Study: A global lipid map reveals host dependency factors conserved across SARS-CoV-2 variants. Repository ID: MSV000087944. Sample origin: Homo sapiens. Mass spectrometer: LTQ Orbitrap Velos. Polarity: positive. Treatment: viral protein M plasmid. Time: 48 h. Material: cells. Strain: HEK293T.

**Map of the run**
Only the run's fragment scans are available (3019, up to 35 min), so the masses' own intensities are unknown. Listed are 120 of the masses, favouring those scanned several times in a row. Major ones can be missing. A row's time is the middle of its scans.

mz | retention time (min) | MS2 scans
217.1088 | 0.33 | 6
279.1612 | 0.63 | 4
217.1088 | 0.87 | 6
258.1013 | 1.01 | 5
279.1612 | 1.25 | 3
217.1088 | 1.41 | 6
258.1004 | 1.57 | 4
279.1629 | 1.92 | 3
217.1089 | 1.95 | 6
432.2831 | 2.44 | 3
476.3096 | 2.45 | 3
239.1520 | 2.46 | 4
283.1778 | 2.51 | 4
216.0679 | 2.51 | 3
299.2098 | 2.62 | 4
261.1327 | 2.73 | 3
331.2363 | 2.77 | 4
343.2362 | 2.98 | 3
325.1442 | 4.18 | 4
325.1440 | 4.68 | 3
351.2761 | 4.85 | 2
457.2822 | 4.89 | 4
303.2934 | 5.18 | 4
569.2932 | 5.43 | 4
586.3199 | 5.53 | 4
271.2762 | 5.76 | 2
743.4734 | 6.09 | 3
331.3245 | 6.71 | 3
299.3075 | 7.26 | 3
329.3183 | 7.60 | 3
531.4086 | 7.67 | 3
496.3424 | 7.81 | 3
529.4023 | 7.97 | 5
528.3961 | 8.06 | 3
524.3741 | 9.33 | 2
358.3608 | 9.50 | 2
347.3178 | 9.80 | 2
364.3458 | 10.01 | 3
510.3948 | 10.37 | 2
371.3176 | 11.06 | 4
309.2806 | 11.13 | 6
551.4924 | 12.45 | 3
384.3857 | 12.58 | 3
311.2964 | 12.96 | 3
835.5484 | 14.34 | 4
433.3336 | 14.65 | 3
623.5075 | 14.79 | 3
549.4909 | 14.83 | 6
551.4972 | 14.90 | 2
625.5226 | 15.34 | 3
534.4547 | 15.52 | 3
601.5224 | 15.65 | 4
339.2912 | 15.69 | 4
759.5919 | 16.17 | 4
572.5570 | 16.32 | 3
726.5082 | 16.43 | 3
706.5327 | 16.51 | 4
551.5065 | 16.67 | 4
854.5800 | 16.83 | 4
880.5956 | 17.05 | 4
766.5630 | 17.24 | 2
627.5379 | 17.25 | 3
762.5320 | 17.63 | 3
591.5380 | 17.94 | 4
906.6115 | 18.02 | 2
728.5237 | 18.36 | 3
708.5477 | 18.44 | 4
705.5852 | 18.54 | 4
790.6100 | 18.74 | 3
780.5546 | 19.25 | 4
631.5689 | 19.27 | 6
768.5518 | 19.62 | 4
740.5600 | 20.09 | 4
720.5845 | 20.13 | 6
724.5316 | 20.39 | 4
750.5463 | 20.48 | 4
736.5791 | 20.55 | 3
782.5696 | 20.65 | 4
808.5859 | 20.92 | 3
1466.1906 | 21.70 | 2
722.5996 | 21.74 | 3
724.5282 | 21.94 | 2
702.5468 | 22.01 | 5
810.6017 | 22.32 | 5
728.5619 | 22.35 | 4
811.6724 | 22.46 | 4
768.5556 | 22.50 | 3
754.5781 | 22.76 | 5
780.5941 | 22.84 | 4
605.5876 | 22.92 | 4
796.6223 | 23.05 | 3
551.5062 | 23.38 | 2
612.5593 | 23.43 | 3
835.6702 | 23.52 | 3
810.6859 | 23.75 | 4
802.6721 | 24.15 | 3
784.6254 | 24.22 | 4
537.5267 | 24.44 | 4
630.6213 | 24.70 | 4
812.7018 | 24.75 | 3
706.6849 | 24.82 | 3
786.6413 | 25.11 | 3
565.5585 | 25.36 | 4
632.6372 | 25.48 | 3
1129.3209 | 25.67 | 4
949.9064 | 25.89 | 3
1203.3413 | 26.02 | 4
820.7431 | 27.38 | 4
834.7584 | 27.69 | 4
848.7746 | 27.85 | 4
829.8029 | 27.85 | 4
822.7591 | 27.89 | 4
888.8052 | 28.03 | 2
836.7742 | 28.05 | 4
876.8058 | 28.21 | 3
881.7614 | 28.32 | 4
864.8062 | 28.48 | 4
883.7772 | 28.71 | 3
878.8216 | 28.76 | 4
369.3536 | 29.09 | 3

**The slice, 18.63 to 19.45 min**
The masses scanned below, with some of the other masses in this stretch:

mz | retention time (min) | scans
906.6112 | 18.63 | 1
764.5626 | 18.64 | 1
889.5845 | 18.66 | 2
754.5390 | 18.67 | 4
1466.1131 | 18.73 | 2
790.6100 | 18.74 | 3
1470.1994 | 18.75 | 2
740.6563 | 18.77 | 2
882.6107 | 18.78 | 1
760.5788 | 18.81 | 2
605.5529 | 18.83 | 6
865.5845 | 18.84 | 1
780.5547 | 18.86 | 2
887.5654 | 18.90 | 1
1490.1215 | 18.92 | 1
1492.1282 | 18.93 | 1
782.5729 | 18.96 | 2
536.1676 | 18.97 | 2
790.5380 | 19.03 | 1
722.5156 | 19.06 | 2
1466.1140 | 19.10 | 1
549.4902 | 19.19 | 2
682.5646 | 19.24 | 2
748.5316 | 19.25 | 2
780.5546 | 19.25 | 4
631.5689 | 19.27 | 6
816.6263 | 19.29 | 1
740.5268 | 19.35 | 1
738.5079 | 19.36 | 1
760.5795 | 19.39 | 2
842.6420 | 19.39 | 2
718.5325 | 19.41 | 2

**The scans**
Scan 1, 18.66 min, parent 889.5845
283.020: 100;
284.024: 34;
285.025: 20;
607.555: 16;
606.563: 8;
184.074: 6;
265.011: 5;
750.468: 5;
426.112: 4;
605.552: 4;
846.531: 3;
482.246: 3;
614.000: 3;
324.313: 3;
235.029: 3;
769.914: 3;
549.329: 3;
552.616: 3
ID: Ion formula probably C47H86O13P+. A better scan would help confirm this.

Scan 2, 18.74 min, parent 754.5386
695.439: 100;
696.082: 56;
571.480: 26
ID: Ion formula probably C40H78NNaO8P+. Some main peaks are unassigned, so the spectrum may be mixed.

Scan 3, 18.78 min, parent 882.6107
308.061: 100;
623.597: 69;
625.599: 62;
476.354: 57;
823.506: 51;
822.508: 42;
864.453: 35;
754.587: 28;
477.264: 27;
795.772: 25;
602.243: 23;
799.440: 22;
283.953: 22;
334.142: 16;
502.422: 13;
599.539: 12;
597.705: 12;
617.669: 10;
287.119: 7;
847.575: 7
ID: Ion formula probably C45H89NO13P+. Another ion of the same compound would help confirm this.

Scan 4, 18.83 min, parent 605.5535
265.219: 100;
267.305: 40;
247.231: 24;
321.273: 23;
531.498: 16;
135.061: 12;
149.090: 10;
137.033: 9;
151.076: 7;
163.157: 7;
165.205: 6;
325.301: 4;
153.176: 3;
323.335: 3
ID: Ion formula probably C39H73O4+. Some main peaks are unassigned, so the spectrum may be mixed.

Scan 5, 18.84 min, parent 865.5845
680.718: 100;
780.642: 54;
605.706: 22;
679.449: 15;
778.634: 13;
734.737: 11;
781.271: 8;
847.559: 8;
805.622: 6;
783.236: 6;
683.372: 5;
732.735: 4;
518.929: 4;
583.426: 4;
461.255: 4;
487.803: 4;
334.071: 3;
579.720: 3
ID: Ion formula probably C45H86O13P+. Another ion of the same compound would help confirm this. Some main peaks are unassigned, so the spectrum may be mixed.

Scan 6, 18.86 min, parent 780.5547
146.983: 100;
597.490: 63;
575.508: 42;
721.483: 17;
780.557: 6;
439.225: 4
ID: C42H80NNaO8P+; most likely C42H80NO8P as [M+Na]+. No structure assigned. Class: Glycerophospholipids.
Annotated peaks:
  146.983 C2H5NaO4P+
  439.225 C21H37NaO6P+
  575.508 C37H67O4+
  721.483 C39H71NaO8P+ (loss of C3H9N)
  780.557 precursor

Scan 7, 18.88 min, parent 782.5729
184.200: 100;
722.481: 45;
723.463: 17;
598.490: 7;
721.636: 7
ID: Ion formula probably C44H81NO8P+. Some main peaks are unassigned, so the spectrum may be mixed.

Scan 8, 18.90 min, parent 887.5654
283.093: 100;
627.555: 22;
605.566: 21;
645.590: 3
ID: C45H85NaO13P+; most likely C45H85O13P as [M+Na]+. No structure assigned. A better scan would help confirm this.
Annotated peaks:
  283.093 C8H21NaO7P+

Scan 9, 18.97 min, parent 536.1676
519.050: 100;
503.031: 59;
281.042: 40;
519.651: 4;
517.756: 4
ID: Reads as siloxane background ion. A better scan would help confirm this.

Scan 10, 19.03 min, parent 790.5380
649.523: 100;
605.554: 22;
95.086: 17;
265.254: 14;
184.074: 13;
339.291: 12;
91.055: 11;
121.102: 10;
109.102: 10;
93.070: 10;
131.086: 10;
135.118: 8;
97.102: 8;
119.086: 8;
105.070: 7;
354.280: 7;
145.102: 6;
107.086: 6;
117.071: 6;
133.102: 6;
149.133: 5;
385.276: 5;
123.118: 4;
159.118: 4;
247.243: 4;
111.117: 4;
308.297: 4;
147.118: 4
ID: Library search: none. No formula scored well. By mass alone: 145.102 C11H13+, 135.118 C10H15+, 133.102 C10H13+, 131.086 C10H11+, 121.102 C9H13+, 119.086 C9H11+, 117.071 C9H9+, 109.102 C8H13+, 107.086 C8H11+, 105.070 C8H9+, 97.102 C7H13+, 95.086 C7H11+, 93.070 C7H9+, 91.055 C7H7+.

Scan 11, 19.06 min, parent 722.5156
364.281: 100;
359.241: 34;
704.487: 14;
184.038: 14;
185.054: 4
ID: Ion formula probably C41H73NO7P+. A better scan would help confirm this.

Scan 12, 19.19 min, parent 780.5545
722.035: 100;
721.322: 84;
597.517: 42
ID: The ion is C42H80NNaO8P+. A better scan would help confirm this. Some main peaks are unassigned, so the spectrum may be mixed.

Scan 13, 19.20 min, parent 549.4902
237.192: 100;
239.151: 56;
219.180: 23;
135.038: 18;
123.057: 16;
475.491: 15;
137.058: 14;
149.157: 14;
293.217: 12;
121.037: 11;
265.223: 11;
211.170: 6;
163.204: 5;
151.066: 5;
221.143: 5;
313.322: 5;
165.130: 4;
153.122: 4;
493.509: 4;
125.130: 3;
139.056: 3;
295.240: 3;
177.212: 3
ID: The ion is C35H65O4+. A better scan would help confirm this. Some main peaks are unassigned, so the spectrum may be mixed.

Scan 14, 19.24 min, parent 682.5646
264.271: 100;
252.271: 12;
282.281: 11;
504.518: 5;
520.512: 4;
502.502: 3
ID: Probably HexCer 34:1;O2, C40H77NO8, as [M+H-H2O]+.
Annotated peaks:
  252.271 C17H34N+
  264.271 C18H34N+
  282.281 C18H36NO+
  504.518 C34H66NO+

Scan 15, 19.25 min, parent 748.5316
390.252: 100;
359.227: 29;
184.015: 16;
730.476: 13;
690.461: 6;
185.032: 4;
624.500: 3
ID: The ion is C43H75NO7P+. A better scan would help confirm this.

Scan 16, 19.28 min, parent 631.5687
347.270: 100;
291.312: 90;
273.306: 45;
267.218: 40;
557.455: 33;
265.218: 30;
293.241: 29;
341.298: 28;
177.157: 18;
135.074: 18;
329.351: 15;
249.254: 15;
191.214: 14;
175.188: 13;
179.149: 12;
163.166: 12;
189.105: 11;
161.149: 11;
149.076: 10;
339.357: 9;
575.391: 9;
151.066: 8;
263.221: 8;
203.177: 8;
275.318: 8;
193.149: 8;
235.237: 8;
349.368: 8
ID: The ion is C41H75O4+. A better scan would help confirm this. Some main peaks are unassigned, so the spectrum may be mixed.

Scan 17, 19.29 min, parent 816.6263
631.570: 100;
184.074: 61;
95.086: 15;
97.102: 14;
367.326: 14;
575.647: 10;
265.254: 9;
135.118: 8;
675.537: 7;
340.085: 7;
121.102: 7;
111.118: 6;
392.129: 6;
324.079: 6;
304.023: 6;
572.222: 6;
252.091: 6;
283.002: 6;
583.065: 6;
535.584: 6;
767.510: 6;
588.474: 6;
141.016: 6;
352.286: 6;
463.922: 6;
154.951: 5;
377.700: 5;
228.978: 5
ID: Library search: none. No formula scored well. By mass alone: 135.118 C10H15+, 121.102 C9H13+, 111.118 C8H15+, 97.102 C7H13+, 95.086 C7H11+.

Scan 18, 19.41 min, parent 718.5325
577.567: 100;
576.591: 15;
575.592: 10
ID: Ion formula probably C39H75NO8P+. What was isolated is the M+2 isotope of that ion.

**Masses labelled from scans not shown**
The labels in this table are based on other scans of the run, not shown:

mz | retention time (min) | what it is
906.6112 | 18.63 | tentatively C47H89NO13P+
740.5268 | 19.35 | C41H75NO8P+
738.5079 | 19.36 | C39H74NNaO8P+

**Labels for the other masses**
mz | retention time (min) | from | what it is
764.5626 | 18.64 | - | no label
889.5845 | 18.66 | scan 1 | tentatively C47H86O13P+
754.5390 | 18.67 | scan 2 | tentatively C40H78NNaO8P+ (the spectrum may be mixed)
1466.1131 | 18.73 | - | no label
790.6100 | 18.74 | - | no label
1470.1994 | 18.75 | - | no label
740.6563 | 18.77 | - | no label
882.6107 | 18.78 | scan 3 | tentatively C45H89NO13P+
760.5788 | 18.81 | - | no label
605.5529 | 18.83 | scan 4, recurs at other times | tentatively C39H73O4+ (the spectrum may be mixed) (perhaps background, or a peak's tail)
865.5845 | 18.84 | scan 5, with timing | probably [M+H]+ of the molecule that gives 887.5654 (C45H85O13P)
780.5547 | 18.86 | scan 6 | probably C42H80NO8P [M+Na]+
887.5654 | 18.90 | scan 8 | probably C45H85O13P [M+Na]+
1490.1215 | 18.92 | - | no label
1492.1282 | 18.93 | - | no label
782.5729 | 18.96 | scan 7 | tentatively C44H81NO8P+ (the spectrum may be mixed)
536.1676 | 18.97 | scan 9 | probably a siloxane background ion
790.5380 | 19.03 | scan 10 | no label
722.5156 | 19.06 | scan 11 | tentatively C41H73NO7P+
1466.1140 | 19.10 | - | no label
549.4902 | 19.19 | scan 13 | probably C35H65O4+ (the spectrum may be mixed)
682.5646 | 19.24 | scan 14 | likely HexCer 34:1;O2, C40H77NO8 [M+H-H2O]+
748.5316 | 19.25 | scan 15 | probably C43H75NO7P+
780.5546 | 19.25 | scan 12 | probably C42H80NNaO8P+ (the spectrum may be mixed)
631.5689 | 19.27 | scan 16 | probably C41H75O4+ (the spectrum may be mixed)
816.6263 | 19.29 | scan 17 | no label
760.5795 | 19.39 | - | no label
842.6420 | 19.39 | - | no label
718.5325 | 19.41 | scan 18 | perhaps an isotope peak of C39H75NO8P+

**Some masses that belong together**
- At 18.90 min, 2 masses probably come from one molecule, C45H85O13P: 887.5654 [M+Na]+ and 865.5845 [M+H]+.